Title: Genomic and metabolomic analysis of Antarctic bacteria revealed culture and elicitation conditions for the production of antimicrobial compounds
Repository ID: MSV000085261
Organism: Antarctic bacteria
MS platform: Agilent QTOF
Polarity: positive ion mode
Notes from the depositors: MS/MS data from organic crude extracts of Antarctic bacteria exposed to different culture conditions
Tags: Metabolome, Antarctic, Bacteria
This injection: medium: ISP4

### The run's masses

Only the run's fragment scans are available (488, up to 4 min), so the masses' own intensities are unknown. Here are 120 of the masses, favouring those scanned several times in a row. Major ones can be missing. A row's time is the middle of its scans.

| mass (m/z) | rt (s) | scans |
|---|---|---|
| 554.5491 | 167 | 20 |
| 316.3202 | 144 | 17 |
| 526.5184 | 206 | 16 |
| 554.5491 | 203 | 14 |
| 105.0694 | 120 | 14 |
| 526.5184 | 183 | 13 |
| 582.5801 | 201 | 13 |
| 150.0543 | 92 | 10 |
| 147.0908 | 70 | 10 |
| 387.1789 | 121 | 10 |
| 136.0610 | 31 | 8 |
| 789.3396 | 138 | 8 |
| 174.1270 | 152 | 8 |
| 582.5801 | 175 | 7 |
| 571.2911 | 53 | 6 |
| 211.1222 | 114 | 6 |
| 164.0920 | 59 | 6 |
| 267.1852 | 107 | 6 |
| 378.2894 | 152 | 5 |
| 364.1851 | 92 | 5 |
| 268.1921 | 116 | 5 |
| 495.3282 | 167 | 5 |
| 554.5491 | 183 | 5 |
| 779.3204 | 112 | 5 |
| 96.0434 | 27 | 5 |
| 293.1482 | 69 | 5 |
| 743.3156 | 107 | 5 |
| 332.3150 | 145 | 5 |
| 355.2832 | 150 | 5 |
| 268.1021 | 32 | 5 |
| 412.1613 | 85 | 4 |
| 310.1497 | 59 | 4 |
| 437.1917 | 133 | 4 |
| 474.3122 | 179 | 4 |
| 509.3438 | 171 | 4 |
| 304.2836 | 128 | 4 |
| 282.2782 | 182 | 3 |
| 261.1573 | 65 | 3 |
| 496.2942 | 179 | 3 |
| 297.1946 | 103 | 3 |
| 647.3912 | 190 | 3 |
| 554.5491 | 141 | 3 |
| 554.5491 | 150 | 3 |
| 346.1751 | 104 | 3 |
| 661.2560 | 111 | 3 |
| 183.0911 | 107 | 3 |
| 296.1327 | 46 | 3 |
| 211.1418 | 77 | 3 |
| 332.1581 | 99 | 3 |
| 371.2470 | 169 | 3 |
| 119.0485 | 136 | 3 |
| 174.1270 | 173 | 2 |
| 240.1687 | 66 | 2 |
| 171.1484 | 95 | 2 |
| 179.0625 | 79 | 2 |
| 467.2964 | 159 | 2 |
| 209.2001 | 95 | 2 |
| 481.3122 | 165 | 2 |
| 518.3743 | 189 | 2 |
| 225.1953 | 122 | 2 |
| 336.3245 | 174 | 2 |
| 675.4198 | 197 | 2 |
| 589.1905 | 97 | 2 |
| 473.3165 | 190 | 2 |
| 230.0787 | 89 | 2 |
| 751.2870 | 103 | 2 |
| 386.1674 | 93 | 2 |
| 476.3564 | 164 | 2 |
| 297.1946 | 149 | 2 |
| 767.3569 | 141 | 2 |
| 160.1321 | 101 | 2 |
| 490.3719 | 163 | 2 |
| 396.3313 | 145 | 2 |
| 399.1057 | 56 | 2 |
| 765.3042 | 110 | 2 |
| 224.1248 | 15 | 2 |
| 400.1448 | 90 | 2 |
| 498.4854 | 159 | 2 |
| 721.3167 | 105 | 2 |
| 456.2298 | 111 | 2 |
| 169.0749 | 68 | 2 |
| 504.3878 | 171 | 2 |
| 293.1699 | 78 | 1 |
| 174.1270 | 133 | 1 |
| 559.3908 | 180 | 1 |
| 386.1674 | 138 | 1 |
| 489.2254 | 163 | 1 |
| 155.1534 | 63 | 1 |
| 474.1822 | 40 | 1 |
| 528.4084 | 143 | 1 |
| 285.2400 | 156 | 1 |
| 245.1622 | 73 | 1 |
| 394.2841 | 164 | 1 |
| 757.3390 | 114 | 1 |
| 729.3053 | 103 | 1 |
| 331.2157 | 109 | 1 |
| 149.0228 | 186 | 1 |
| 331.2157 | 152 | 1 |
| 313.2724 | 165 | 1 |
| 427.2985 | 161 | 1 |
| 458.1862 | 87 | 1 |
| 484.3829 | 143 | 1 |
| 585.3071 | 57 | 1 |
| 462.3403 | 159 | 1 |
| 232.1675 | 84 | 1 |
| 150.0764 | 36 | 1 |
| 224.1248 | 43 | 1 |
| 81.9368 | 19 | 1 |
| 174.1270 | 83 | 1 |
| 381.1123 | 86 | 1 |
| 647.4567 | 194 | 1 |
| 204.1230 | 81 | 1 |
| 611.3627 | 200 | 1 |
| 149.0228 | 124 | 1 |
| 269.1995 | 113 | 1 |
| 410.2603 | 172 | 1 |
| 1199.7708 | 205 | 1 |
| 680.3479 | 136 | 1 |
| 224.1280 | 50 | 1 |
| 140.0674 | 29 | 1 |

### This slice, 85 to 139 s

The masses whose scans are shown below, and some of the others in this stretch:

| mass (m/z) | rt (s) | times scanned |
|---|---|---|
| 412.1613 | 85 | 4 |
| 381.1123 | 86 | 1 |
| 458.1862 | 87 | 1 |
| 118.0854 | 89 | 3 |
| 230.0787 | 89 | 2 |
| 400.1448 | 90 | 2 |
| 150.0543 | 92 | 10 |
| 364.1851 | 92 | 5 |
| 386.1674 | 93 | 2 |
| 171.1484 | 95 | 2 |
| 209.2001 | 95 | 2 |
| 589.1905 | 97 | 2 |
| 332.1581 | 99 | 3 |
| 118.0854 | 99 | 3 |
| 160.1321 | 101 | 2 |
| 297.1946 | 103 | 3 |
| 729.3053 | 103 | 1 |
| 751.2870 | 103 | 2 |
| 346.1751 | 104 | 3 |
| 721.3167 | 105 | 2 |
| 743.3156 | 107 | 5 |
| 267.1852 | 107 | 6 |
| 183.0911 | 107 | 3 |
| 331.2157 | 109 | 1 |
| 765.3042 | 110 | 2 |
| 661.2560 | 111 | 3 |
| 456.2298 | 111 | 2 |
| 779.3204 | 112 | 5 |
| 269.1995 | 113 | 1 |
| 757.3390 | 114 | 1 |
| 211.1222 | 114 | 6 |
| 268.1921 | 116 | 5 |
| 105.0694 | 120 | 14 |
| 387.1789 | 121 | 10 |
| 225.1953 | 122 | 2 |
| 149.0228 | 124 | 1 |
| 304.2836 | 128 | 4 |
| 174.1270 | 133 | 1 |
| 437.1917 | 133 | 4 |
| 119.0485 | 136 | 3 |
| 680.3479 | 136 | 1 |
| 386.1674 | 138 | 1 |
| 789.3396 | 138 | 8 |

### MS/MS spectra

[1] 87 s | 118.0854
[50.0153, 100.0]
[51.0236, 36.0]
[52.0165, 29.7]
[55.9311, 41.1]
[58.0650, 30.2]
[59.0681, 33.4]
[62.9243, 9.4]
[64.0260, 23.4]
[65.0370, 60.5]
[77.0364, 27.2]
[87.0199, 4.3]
Precursor loses C2H4O2 to 58.0650. Ion formula probably C5H12NO2+. Confidence 0.57.

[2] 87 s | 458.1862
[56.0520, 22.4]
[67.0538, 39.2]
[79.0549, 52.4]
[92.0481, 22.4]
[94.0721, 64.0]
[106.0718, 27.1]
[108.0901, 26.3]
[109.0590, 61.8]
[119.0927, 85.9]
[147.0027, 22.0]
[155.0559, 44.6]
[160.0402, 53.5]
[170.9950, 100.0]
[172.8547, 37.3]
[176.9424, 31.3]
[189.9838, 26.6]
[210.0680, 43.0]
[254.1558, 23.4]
Fragments with one fitting formula: 79.0549 C6H7+. Formula: undetermined. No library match.

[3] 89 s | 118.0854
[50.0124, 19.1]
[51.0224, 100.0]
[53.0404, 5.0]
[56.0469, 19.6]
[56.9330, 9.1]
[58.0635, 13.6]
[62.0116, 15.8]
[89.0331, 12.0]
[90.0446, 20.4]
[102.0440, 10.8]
Precursor loses C2H4O2 to 58.0635. Ion formula C5H12NO2+; adduct and structure open. A better scan would help confirm this. Confidence 0.97.

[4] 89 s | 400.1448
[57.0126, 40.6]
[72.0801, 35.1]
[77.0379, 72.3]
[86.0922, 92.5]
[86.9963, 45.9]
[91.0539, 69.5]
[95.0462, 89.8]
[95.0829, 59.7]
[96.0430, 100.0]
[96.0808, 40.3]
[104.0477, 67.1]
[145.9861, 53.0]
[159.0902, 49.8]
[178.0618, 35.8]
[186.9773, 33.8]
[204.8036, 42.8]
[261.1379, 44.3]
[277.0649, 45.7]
Fragments with one fitting formula: 96.0808 C6H10N+, 72.0801 C4H10N+. Formula: undetermined. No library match.

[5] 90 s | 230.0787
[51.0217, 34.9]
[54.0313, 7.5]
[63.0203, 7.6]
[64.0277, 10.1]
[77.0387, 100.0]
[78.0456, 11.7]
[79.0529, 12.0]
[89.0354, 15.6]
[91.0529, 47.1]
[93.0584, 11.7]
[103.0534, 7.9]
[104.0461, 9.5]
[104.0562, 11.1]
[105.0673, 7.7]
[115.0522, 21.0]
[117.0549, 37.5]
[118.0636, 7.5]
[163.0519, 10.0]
Ion formula probably C13H12NO3+. Confidence 0.51.

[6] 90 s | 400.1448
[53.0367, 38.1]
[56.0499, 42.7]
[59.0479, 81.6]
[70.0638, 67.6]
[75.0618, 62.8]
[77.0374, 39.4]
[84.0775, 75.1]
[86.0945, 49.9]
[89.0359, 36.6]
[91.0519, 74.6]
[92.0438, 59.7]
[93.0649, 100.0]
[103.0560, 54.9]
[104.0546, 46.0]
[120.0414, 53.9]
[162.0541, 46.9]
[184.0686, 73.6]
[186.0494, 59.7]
Fragments with one fitting formula: 70.0638 C4H8N+, 59.0479 C3H7O+, 56.0499 C3H6N+. Possible markers: 70.0638 (proline immonium). Formula: undetermined. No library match.

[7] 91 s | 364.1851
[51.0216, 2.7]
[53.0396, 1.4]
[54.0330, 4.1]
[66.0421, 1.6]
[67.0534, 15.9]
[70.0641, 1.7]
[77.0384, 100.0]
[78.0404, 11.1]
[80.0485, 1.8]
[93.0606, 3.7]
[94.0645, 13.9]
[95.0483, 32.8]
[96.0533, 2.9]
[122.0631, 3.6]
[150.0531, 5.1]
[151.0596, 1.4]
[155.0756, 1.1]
Fragments with one fitting formula: 77.0384 C6H5+. Ranked ion formulas (unconfirmed): C18H26N3O5+, score 0.20. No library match.

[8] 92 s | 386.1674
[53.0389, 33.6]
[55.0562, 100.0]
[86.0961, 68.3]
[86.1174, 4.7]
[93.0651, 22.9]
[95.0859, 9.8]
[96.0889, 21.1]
Fragments with one fitting formula: 95.0859 C7H11+, 86.0961 C5H12N+, 53.0389 C4H5+. Possible markers: 86.0961 (leucine or isoleucine immonium). Formula: undetermined. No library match.

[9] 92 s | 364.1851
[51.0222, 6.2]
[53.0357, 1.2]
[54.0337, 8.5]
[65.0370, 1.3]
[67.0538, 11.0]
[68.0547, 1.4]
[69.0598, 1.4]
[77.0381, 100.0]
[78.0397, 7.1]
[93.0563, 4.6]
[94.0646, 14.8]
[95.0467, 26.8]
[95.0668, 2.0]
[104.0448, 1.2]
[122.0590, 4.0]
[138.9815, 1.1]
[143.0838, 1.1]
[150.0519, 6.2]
Fragments with one fitting formula: 54.0337 C3H4N+. Ranked ion formulas (unconfirmed): C18H26N3O5+, score 0.21. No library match.

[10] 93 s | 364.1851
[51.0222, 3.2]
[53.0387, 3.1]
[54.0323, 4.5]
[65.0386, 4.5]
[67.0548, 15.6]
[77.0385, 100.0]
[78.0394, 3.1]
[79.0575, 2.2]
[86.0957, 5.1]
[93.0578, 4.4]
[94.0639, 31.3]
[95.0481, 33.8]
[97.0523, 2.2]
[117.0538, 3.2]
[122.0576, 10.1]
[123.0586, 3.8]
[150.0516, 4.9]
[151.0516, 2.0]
Fragments with one fitting formula: 86.0957 C5H12N+, 77.0385 C6H5+, 67.0548 C5H7+. Ranked ion formulas (unconfirmed): C18H26N3O5+, score 0.17. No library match.

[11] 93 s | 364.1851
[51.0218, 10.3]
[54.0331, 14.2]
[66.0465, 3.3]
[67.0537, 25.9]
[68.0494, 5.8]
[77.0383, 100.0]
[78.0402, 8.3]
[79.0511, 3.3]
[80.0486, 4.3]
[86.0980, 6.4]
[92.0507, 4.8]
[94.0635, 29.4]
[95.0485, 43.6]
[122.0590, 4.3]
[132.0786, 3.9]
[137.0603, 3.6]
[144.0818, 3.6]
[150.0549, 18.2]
Fragments with one fitting formula: 68.0494 C4H6N+, 54.0331 C3H4N+. Ranked ion formulas (unconfirmed): C18H26N3O5+, score 0.17. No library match.

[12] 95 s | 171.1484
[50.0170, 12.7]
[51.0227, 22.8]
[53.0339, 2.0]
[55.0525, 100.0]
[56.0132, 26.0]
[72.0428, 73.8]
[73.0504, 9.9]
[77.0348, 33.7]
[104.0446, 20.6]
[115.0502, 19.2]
Ion formula probably C9H19N2O+. Confidence 0.69.
Chance of each structure for C9H18N2O [M+H]+:
- 3-Cyclohexyl-1,1-dimethylurea, CN(C)C(=O)NC1CCCCC1: 16%
- none of these: 84%

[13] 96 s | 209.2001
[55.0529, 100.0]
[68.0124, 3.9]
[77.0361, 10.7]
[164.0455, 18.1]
Ion formula probably C13H25N2+. Confidence 0.52.

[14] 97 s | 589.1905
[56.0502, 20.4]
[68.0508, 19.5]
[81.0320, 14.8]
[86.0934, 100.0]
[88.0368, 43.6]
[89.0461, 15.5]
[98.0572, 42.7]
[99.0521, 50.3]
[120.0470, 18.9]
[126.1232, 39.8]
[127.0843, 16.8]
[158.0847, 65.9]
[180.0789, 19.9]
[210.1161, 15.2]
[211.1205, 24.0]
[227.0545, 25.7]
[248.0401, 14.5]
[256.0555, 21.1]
Fragments with one fitting formula: 68.0508 C4H6N+, 56.0502 C3H6N+. Formula: undetermined. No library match.

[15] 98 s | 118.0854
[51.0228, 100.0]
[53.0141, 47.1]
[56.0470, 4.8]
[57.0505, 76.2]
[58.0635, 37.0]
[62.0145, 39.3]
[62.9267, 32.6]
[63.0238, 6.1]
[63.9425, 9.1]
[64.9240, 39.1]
Precursor loses C2H4O2 to 58.0635. Ion formula C5H12NO2+; adduct and structure open. Some main peaks are unassigned, so the spectrum may be mixed.

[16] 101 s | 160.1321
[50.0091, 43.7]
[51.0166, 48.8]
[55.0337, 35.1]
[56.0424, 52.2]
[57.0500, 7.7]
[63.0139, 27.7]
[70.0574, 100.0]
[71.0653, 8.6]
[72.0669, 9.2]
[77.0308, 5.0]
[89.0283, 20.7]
Ion formula probably C8H18NO2+. Some main peaks are unassigned, so the spectrum may be mixed.

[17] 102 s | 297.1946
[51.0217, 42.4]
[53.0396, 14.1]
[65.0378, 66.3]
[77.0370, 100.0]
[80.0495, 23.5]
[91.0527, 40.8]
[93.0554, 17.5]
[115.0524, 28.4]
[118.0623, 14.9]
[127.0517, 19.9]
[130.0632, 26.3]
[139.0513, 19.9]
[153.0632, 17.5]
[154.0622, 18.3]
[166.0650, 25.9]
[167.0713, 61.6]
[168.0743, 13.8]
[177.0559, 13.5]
Likely formula C19H24N2O ([M+H]+, ion C19H25N2O+). Confidence 0.92.

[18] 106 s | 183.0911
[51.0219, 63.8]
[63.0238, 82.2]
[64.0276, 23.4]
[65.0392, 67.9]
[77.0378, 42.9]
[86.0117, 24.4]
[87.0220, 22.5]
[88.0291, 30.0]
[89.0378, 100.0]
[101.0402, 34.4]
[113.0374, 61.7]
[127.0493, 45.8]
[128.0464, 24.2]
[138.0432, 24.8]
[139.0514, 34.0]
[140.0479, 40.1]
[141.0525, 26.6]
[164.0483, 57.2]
Likely formula C12H10N2 ([M+H]+, ion C12H11N2+). Confidence 0.94.
Chance of each structure for C12H10N2 [M+H]+:
- 5,10-dihydrophenazine, c1ccc2c(c1)Nc1ccccc1N2: 22%
- none of these: 78%

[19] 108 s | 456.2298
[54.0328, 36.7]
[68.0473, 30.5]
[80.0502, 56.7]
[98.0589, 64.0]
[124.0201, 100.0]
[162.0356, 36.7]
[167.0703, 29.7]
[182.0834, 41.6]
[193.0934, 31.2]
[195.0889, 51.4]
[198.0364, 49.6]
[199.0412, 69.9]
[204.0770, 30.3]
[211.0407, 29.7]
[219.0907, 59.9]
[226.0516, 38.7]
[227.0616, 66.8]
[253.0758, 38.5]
Fragments with one fitting formula: 80.0502 C5H6N+, 54.0328 C3H4N+. Formula: undetermined. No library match.

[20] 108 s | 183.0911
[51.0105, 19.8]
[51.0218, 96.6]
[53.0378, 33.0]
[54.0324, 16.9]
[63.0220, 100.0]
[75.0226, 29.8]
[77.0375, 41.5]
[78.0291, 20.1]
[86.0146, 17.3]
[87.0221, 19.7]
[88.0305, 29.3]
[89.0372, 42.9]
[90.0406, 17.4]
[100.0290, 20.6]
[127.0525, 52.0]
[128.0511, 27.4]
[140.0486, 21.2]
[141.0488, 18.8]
Likely formula C12H10N2 ([M+H]+, ion C12H11N2+). Confidence 0.94.
Chance of each structure for C12H10N2 [M+H]+:
- 5,10-dihydrophenazine, c1ccc2c(c1)Nc1ccccc1N2: 20%
- 9H-carbazol-3-amine, Nc1ccc2[nH]c3ccccc3c2c1: 5%
- none of these: 75%

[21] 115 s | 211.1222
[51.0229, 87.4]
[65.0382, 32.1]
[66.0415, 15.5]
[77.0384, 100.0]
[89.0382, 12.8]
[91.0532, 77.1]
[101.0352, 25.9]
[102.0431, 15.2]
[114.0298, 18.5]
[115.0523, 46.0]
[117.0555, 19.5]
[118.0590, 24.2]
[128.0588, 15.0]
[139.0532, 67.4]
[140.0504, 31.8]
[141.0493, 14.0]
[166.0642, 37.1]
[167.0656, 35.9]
Likely formula C14H14N2 ([M+H]+, ion C14H15N2+). Confidence 0.87.
Chance of each structure for C14H14N2 [M+H]+:
- N,N-diphenylaziridin-1-amine, c1ccc(N(c2ccccc2)N2CC2)cc1: 7%
- 2-ethenyl-1,1-diphenylhydrazine, C=CNN(c1ccccc1)c1ccccc1: 5%
- none of these: 88%

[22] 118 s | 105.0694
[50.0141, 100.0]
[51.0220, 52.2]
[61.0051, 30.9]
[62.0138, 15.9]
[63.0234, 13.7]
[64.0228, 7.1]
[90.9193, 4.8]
Ion formula C8H9+; adduct and structure open. Confidence 1.00.

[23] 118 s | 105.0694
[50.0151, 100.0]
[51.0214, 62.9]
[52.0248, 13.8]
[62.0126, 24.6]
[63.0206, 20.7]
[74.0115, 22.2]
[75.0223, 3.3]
Ion formula C8H9+; adduct and structure open. Confidence 1.00.

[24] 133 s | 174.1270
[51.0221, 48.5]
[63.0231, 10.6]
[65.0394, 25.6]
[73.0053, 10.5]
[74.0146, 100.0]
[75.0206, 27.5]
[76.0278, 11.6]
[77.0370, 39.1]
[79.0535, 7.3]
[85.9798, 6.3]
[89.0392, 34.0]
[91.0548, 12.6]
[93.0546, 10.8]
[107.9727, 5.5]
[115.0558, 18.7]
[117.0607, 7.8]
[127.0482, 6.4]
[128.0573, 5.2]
Ion formula C12H16N+; adduct and structure open. Confidence 1.00.

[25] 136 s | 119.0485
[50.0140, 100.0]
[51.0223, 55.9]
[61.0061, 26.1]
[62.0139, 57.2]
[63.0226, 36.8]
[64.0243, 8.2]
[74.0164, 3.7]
Ion formula C8H7O+; adduct and structure open. Confidence 1.00.

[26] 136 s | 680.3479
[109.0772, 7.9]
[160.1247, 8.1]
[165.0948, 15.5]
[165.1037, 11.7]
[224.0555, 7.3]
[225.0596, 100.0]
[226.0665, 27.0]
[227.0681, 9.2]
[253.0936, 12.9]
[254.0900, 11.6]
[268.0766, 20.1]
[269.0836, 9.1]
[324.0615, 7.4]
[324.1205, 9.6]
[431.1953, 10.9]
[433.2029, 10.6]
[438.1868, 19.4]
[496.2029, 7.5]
Fragments with one fitting formula: 109.0772 C6H9N2+. Formula: undetermined. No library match.

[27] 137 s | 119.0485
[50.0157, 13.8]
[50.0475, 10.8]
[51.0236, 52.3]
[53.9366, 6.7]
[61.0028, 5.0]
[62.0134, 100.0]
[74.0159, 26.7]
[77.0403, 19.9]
Ion formula C8H7O+; adduct and structure open. Confidence 0.98.

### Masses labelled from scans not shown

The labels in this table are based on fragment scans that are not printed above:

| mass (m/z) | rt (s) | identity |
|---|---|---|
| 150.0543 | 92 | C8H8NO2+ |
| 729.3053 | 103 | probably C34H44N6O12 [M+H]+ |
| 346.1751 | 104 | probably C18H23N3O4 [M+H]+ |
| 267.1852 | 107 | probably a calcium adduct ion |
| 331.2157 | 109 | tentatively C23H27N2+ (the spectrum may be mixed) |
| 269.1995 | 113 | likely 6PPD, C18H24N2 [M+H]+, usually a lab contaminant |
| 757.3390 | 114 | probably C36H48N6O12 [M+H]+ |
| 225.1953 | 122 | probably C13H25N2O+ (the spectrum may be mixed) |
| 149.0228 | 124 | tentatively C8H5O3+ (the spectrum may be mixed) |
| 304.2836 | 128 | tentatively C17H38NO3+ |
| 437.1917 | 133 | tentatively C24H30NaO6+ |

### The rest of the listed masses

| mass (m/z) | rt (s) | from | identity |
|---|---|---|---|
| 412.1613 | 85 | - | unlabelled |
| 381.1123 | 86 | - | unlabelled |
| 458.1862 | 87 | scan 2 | unlabelled |
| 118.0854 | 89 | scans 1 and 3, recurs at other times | tentatively C5H12NO2+ (perhaps background, or a peak's tail) |
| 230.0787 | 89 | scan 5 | tentatively C13H12NO3+ |
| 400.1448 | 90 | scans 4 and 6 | unlabelled |
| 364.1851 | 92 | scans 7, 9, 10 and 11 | unlabelled |
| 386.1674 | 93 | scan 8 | unlabelled |
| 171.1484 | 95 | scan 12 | tentatively C9H19N2O+ |
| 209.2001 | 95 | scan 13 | tentatively C13H25N2+ |
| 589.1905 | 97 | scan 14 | unlabelled |
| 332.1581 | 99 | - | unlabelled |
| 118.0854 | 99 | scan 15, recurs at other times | probably C5H12NO2+ (the spectrum may be mixed) (perhaps background, or a peak's tail) |
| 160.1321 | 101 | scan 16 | tentatively C8H18NO2+ (the spectrum may be mixed) |
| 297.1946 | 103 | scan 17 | probably C19H24N2O [M+H]+ |
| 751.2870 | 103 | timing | probably [M+Na]+ of the molecule that gives 729.3053 (C34H44N6O12) |
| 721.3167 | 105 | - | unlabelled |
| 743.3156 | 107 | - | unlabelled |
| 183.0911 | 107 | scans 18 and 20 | probably C12H10N2 [M+H]+ |
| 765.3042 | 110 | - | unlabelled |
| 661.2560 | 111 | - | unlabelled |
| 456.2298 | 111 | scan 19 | unlabelled |
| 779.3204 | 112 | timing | probably [M+Na]+ of the molecule that gives 757.3390 (C36H48N6O12) |
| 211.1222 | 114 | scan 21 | probably C14H14N2 [M+H]+ |
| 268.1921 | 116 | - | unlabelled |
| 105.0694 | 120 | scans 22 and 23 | C8H9+ |
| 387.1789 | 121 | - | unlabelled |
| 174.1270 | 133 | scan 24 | C12H16N+ |
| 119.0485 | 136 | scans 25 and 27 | C8H7O+ |
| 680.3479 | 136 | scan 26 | unlabelled |
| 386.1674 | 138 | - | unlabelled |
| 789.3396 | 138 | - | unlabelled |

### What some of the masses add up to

- At 103 s, 2 masses probably come from one molecule, C34H44N6O12: 729.3053 [M+H]+ and 751.2870 [M+Na]+.
- At 114 s, 2 masses probably come from one molecule, C36H48N6O12: 757.3390 [M+H]+ and 779.3204 [M+Na]+.